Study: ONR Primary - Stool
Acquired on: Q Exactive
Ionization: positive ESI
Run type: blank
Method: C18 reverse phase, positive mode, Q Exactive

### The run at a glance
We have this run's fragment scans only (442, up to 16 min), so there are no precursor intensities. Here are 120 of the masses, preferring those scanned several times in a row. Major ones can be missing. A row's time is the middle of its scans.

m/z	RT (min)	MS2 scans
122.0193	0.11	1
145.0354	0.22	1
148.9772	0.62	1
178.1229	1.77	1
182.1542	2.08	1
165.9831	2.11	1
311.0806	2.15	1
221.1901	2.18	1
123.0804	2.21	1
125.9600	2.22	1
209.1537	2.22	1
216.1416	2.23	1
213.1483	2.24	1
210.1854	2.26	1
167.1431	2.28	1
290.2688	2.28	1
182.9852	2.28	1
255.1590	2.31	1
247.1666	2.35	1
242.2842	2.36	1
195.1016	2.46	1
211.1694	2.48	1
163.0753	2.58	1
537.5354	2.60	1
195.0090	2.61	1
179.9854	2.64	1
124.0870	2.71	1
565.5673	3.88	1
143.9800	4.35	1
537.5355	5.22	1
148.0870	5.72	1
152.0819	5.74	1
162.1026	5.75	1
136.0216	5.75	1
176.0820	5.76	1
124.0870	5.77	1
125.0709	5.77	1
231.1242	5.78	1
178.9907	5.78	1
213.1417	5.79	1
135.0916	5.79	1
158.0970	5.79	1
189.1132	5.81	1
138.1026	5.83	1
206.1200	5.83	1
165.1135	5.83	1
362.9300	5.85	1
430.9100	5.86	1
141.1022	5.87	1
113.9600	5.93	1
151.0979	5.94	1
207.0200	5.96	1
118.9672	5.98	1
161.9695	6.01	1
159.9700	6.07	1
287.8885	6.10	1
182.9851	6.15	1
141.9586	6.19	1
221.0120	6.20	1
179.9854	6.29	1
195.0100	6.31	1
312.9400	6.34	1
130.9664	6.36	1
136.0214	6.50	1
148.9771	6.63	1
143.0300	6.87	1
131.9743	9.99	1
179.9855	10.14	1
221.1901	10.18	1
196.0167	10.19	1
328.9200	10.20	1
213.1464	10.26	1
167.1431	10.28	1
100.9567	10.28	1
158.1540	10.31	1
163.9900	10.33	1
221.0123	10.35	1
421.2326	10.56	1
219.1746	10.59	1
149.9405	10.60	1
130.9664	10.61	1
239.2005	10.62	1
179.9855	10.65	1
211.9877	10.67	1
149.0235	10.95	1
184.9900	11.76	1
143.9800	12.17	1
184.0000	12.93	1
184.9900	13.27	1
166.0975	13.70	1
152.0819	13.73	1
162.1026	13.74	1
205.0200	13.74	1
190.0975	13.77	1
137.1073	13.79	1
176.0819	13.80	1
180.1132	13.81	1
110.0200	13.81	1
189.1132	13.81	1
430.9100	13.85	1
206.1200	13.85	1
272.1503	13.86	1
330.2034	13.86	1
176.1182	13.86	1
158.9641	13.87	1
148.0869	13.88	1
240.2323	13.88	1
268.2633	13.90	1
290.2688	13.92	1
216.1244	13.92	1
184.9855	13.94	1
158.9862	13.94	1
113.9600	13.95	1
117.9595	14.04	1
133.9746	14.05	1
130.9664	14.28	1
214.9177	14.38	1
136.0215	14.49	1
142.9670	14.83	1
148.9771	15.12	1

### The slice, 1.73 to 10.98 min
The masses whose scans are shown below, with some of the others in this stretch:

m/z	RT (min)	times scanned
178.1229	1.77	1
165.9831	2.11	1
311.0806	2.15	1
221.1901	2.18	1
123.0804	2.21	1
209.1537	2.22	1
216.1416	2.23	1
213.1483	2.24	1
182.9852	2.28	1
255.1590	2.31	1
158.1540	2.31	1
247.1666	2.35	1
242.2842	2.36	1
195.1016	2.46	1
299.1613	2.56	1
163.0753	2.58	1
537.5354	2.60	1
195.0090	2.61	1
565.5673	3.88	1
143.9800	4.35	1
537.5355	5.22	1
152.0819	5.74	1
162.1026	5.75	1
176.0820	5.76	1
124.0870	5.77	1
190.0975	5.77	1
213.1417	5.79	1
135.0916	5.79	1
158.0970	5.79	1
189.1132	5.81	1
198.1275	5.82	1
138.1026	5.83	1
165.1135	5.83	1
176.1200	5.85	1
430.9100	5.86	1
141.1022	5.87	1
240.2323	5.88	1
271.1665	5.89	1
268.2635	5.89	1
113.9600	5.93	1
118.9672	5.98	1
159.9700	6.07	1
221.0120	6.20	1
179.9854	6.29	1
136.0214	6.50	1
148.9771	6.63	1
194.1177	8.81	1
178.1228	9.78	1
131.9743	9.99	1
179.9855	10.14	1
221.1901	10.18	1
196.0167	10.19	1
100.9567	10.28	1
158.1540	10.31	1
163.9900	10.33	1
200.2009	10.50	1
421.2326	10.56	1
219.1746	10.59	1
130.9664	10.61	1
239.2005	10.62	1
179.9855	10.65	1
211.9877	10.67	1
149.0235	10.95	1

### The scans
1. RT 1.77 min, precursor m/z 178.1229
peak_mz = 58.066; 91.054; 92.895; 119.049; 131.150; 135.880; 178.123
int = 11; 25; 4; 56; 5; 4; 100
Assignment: The ion is C11H16NO+.
Peaks: 58.066 C3H8N+ | 91.054 C7H7+ (loss of C4H9NO) | 119.049 C8H7O+ (loss of C3H9N) | 178.123 C11H16NO+ (precursor)
Possible structures for C11H16NO [M]+ (probability): 0.18 (3-formylphenyl)methyl-trimethylazanium, C[N+](C)(C)Cc1cccc(C=O)c1 | 0.18 (2-formylphenyl)methyl-trimethylazanium, C[N+](C)(C)Cc1ccccc1C=O | 0.16 trimethyl(phenacyl)azanium, C[N+](C)(C)CC(=O)c1ccccc1 | 0.04 (4-formylphenyl)methyl-trimethylazanium, C[N+](C)(C)Cc1ccc(C=O)cc1 | 0.44 other

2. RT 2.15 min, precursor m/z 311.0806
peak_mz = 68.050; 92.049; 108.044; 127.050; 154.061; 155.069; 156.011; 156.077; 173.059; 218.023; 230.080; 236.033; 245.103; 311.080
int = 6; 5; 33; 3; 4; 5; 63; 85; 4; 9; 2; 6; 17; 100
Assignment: [M+H]+, C12H14N4O4S, COc1cc(NS(=O)(=O)c2ccc(N)cc2)nc(OC)n1, Sulfadimethoxine [level 2] Could also be Sulfadoxine (COc1ncnc(NS(=O)(=O)c2ccc(N)cc2)c1OC).
Peaks: 92.049 C6H6N+ | 108.044 C6H6NO+ | 127.050 C5H7N2O2+ | 154.061 C6H8N3O2+ | 156.011 C6H6NO2S+ | 156.077 C6H10N3O2+ | 218.023 C6H8N3O4S+ (loss of C6H7N) | 245.103 C12H13N4O2+ (loss of H2O2S) | 311.080 C12H15N4O4S+ (precursor)

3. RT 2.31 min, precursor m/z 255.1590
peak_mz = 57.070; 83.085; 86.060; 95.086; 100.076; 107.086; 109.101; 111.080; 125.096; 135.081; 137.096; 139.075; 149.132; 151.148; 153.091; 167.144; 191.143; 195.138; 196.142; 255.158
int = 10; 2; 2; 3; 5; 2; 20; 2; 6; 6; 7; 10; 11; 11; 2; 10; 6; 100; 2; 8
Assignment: C14H23O4+; most likely C14H22O4 as [M+H]+. No structure assigned.
Peaks: 57.070 C4H9+ | 109.101 C8H13+ | 125.096 C8H13O+ | 135.081 C9H11O+ | 137.096 C9H13O+ | 139.075 C8H11O2+ | 149.132 C11H17+ | 151.148 C11H19+ | 167.144 C11H19O+ (loss of C3H4O3) | 191.143 C13H19O+ (loss of CH2O2 + H2O) | 195.138 C12H19O2+ (loss of C2H4O2) | 255.158 C14H23O4+ (precursor)

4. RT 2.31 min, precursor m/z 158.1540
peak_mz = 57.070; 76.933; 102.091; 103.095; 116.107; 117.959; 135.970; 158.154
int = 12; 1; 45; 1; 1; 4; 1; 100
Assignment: C9H20NO+; most likely C9H19NO as [M+H]+. No structure assigned.
Peaks: 57.070 C4H9+ | 102.091 C5H12NO+ (loss of C4H8) | 158.154 C9H20NO+ (precursor)

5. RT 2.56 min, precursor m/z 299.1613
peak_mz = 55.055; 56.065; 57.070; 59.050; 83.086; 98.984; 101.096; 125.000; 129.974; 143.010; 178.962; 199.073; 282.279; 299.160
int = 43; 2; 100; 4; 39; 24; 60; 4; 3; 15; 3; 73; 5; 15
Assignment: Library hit: Bis(2-butoxyethyl) hydrogen phosphate; C12H27O6P; [M+H]+; CCCCOCCOP(=O)(O)OCCOCCCC.
Peaks: 55.055 C4H7+ | 57.070 C4H9+ (*CCCC) | 59.050 C3H7O+ | 83.086 C6H11+ | 98.984 H4O4P+ | 101.096 C6H13O+ (*CCOCCCC) | 143.010 C2H8O5P+ | 199.073 C6H16O5P+ (*OP(=O)(O)OCCOCCCC) | 299.160 C12H28O6P+ (precursor)

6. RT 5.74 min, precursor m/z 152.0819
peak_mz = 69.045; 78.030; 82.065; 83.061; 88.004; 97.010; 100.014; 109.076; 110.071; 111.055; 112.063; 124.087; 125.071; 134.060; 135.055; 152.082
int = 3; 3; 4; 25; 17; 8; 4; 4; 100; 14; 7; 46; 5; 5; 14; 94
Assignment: The ion is C7H10N3O+.
Peaks: 83.061 C4H7N2+ (loss of C3H3NO) | 109.076 C6H9N2+ (loss of HNCO) | 110.071 C5H8N3+ (loss of C2H2O) | 111.055 C5H7N2O+ (loss of C2H3N) | 124.087 C6H10N3+ (loss of CO) | 125.071 C6H9N2O+ (loss of HCN) | 135.055 C7H7N2O+ (loss of NH3) | 152.082 C7H10N3O+ (precursor)

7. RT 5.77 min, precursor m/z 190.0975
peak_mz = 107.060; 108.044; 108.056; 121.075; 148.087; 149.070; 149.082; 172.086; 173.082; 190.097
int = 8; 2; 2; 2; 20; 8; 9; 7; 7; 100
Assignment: The ion is C10H12N3O+.
Peaks: 107.060 C6H7N2+ (loss of C4H5NO) | 108.044 C6H6NO+ (loss of C4H6N2) | 108.056 C5H6N3+ (loss of C5H6O) | 121.075 C7H9N2+ (loss of C3H3NO) | 148.087 C8H10N3+ (loss of C2H2O) | 149.070 C8H9N2O+ (loss of C2H3N) | 172.086 C10H10N3+ (loss of H2O) | 190.097 C10H12N3O+ (precursor)

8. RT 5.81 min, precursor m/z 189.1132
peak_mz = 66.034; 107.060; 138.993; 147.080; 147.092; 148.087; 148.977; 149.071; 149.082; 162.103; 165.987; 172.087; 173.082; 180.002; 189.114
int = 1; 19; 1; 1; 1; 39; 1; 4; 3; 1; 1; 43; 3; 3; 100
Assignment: The ion is C10H13N4+.
Peaks: 107.060 C6H7N2+ (loss of C4H6N2) | 148.087 C8H10N3+ (loss of C2H3N) | 149.082 C7H9N4+ (loss of C3H4) | 172.087 C10H10N3+ (loss of NH3) | 173.082 C9H9N4+ (loss of CH4) | 189.114 C10H13N4+ (precursor)

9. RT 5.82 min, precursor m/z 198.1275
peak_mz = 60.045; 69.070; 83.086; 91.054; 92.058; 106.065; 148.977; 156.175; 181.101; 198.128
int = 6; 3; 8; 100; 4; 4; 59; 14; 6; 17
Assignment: The ion is C14H16N+.
Peaks: 83.086 C6H11+ | 91.054 C7H7+ | 181.101 C14H13+ (loss of NH3) | 198.128 C14H16N+ (precursor)

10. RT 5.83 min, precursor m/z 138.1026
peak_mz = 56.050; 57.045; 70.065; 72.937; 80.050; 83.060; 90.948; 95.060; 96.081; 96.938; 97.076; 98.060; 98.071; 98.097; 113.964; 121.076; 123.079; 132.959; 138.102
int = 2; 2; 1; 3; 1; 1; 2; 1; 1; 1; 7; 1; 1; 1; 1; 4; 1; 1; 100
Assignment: The ion is C7H12N3+.
Peaks: 56.050 C3H6N+ (loss of C4H6N2) | 57.045 C2H5N2+ (loss of C5H7N) | 70.065 C4H8N+ (loss of C3H4N2) | 80.050 C5H6N+ (loss of C2H6N2) | 83.060 C4H7N2+ (loss of C3H5N) | 95.060 C5H7N2+ (loss of C2H5N) | 96.081 C6H10N+ (loss of CH2N2) | 97.076 C5H9N2+ (loss of C2H3N) | 98.071 C4H8N3+ (loss of C3H4) | 98.097 C6H12N+ (loss of CN2) | 121.076 C7H9N2+ (loss of NH3) | 138.102 C7H12N3+ (precursor)

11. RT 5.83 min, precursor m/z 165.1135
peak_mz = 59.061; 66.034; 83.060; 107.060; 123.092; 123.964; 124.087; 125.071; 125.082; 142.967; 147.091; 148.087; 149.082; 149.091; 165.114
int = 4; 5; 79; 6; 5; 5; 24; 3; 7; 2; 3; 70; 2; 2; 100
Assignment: The ion is C8H13N4+.
Peaks: 59.061 C2H7N2+ | 66.034 C4H4N+ (loss of C4H9N3) | 83.060 C4H7N2+ (loss of C4H6N2) | 107.060 C6H7N2+ (loss of C2H6N2) | 123.092 C7H11N2+ (loss of CH2N2) | 124.087 C6H10N3+ (loss of C2H3N) | 125.082 C5H9N4+ (loss of C3H4) | 148.087 C8H10N3+ (loss of NH3) | 165.114 C8H13N4+ (precursor)

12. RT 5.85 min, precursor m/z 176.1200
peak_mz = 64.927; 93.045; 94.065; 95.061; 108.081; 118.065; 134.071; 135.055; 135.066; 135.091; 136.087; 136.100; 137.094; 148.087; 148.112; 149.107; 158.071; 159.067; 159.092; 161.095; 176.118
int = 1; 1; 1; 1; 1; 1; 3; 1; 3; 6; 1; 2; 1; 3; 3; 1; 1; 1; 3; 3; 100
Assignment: The ion is C10H14N3+.
Peaks: 93.045 C5H5N2+ (loss of C5H9N) | 94.065 C6H8N+ (loss of C4H6N2) | 95.061 C5H7N2+ (loss of C5H7N) | 108.081 C7H10N+ (loss of C3H4N2) | 118.065 C8H8N+ (loss of C2H6N2) | 134.071 C7H8N3+ (loss of C3H6) | 135.091 C8H11N2+ (loss of C2H3N) | 136.087 C7H10N3+ (loss of C3H4) | 136.100 C8H12N2+• | 148.087 C8H10N3+ (loss of C2H4) | 149.107 C9H13N2+ (loss of HCN) | 159.092 C10H11N2+ (loss of NH3) | 161.095 C9H11N3+• | 176.118 C10H14N3+ (precursor)

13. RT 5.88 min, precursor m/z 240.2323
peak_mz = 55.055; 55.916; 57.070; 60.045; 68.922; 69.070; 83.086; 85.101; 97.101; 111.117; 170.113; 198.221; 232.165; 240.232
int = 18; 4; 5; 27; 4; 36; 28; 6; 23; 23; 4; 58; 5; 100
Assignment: The ion is C15H30NO+.
Peaks: 55.055 C4H7+ | 57.070 C4H9+ | 60.045 C2H6NO+ | 69.070 C5H9+ | 83.086 C6H11+ | 85.101 C6H13+ | 97.101 C7H13+ | 111.117 C8H15+ | 198.221 C13H28N+ (loss of C2H2O) | 240.232 C15H30NO+ (precursor)

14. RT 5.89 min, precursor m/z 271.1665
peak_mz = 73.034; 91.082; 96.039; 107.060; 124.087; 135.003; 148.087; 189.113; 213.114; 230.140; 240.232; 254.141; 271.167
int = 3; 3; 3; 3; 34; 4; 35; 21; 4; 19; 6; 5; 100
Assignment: Best ion formula, uncertain: C14H19N6+.
Peaks: 107.060 C6H7N2+ | 124.087 C6H10N3+ | 148.087 C8H10N3+ | 189.113 C10H13N4+ (loss of C4H6N2) | 213.114 C12H13N4+ (loss of C2H6N2) | 230.140 C12H16N5+ (loss of C2H3N) | 254.141 C14H16N5+ (loss of NH3) | 271.167 C14H19N6+ (precursor)

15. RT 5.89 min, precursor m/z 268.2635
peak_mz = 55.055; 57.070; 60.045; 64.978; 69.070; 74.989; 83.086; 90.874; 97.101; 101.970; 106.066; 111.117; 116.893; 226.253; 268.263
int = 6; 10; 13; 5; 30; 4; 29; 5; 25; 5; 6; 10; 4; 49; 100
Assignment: The ion is C17H34NO+.
Peaks: 55.055 C4H7+ | 57.070 C4H9+ | 60.045 C2H6NO+ | 69.070 C5H9+ | 83.086 C6H11+ | 97.101 C7H13+ | 111.117 C8H15+ | 226.253 C15H32N+ (loss of C2H2O) | 268.263 C17H34NO+ (precursor)

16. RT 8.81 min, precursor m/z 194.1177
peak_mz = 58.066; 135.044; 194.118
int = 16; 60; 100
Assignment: C11H16NO2+; most likely C11H15NO2 as [M+H]+. No structure assigned.
Peaks: 58.066 C3H8N+ | 135.044 C8H7O2+ (loss of C3H9N) | 194.118 C11H16NO2+ (precursor)
Possible structures for C11H15NO2 [M+H]+ (probability): 0.16 1,3-Benzodioxolylbutanamine, CCC(N)Cc1ccc2c(c1)OCO2 | 0.04 3-[[ethyl(methyl)amino]methyl]benzoic acid, CCN(C)Cc1cccc(C(=O)O)c1 | 0.80 other

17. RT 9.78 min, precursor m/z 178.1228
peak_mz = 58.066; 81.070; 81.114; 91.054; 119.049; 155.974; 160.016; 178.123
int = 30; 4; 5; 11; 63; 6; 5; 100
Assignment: The ion is C11H16NO+.
Peaks: 58.066 C3H8N+ | 81.070 C6H9+ (loss of C5H7NO) | 91.054 C7H7+ (loss of C4H9NO) | 119.049 C8H7O+ (loss of C3H9N) | 178.123 C11H16NO+ (precursor)
Possible structures for C11H16NO [M]+ (probability): 0.18 (3-formylphenyl)methyl-trimethylazanium, C[N+](C)(C)Cc1cccc(C=O)c1 | 0.18 (2-formylphenyl)methyl-trimethylazanium, C[N+](C)(C)Cc1ccccc1C=O | 0.16 trimethyl(phenacyl)azanium, C[N+](C)(C)CC(=O)c1ccccc1 | 0.04 (4-formylphenyl)methyl-trimethylazanium, C[N+](C)(C)Cc1ccc(C=O)cc1 | 0.44 other

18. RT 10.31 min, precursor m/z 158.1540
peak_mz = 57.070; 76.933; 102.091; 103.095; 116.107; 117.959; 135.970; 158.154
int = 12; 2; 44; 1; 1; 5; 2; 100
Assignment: C9H20NO+; most likely C9H19NO as [M+H]+. No structure assigned.
Peaks: 57.070 C4H9+ | 102.091 C5H12NO+ (loss of C4H8) | 158.154 C9H20NO+ (precursor)

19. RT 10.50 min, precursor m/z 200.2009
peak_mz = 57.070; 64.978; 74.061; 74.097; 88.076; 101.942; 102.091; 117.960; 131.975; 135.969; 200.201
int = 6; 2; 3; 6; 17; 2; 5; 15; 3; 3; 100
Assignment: C12H26NO+; most likely C12H25NO as [M+H]+. No structure assigned.
Peaks: 57.070 C4H9+ | 74.061 C3H8NO+ | 74.097 C4H12N+ | 88.076 C4H10NO+ | 102.091 C5H12NO+ (loss of C7H14) | 200.201 C12H26NO+ (precursor)
Possible structures for C12H25NO [M+H]+ (probability): 0.09 N,N-diethyloctanamide, CCCCCCCC(=O)N(CC)CC | 0.07 Dodecanamide, CCCCCCCCCCCC(N)=O | 0.84 other

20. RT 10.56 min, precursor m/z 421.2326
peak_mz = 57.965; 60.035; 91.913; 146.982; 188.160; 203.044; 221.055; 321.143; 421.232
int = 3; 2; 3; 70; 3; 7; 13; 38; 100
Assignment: C18H39NaO7P+; most likely C18H39O7P as [M+Na]+. No structure assigned.
Peaks: 146.982 C2H5NaO4P+ | 203.044 C6H13NaO4P+ | 221.055 C6H15NaO5P+ | 321.143 C12H27NaO6P+ | 421.232 C18H39NaO7P+ (precursor)
Possible structures for C18H39O7P [M+Na]+ (probability): 0.10 Tri(butoxyethyl)phosphate, CCCCOCCOP(=O)(OCCOCCCC)OCCOCCCC | 0.90 other

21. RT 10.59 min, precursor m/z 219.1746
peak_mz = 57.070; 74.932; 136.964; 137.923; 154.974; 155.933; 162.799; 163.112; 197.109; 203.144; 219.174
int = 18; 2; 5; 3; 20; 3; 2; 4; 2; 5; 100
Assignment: C15H23O+; most likely C15H22O as [M+H]+. No structure assigned.

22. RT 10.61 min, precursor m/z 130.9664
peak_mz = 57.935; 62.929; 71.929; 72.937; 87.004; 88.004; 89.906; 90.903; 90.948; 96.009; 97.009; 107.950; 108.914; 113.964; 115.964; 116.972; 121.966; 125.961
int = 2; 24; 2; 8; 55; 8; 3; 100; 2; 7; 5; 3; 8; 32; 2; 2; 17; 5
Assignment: Reads as inorganic or metal-containing ion.

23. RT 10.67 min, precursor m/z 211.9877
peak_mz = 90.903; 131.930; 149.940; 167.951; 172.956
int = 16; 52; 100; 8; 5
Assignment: Reads as inorganic or metal-containing ion.

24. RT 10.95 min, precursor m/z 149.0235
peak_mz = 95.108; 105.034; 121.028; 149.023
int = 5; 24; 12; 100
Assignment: The ion is C8H5O3+.
Peaks: 105.034 C7H5O+ (loss of CO2) | 121.028 C7H5O2+ (loss of CO) | 149.023 C8H5O3+ (precursor)

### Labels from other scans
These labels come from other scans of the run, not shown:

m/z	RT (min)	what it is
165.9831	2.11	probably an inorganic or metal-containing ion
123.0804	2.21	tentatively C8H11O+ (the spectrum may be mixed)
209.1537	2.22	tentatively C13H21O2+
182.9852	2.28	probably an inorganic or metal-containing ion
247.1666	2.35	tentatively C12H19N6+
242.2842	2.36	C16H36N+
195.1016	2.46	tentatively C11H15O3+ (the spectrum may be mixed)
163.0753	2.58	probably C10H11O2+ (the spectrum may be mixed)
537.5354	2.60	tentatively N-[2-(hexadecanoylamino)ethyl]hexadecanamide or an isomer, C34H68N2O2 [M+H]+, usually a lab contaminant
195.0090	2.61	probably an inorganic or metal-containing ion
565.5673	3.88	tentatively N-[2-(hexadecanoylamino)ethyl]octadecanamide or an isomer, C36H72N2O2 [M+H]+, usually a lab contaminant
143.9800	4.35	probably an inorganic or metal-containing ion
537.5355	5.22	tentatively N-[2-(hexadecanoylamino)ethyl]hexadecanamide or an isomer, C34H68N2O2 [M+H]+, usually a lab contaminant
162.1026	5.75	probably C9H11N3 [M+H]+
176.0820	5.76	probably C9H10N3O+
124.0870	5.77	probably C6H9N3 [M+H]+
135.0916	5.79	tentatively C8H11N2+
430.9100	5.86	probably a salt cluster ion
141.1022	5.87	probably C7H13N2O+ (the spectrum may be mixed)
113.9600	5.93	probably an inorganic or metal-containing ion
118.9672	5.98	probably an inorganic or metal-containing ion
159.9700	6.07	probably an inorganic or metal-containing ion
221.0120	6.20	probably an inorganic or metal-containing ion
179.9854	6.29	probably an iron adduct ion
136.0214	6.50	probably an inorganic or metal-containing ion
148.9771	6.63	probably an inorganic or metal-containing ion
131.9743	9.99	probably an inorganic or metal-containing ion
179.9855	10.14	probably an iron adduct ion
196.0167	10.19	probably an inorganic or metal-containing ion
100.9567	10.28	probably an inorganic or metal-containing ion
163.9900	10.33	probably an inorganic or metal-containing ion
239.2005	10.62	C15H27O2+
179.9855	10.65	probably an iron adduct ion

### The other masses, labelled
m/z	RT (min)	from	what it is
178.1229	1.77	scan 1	C11H16NO+
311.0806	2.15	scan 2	putatively Sulfadimethoxine or an isomer, C12H14N4O4S [M+H]+, often an added standard
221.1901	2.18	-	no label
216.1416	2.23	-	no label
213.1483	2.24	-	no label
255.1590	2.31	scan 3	probably C14H22O4 [M+H]+
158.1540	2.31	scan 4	probably C9H19NO [M+H]+
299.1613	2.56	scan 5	putatively Bis(2-butoxyethyl) hydrogen phosphate, C12H27O6P [M+H]+, usually a lab contaminant
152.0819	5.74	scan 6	C7H10N3O+
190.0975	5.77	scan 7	C10H12N3O+
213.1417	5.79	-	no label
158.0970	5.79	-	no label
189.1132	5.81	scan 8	C10H13N4+
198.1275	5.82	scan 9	C14H16N+
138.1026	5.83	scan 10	C7H12N3+
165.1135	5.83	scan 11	C8H13N4+
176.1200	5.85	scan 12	C10H14N3+
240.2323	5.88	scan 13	C15H30NO+
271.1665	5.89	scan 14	tentatively C14H19N6+
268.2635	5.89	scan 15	C17H34NO+
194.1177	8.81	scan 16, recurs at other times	probably C11H15NO2 [M+H]+ (perhaps background, or a peak's tail)
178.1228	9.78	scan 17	C11H16NO+
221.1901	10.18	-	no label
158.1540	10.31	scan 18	probably C9H19NO [M+H]+
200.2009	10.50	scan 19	probably C12H25NO [M+H]+
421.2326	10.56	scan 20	probably C18H39O7P [M+Na]+
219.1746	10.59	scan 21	probably C15H22O [M+H]+
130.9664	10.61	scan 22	probably an inorganic or metal-containing ion
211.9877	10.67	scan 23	probably an inorganic or metal-containing ion
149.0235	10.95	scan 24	C8H5O3+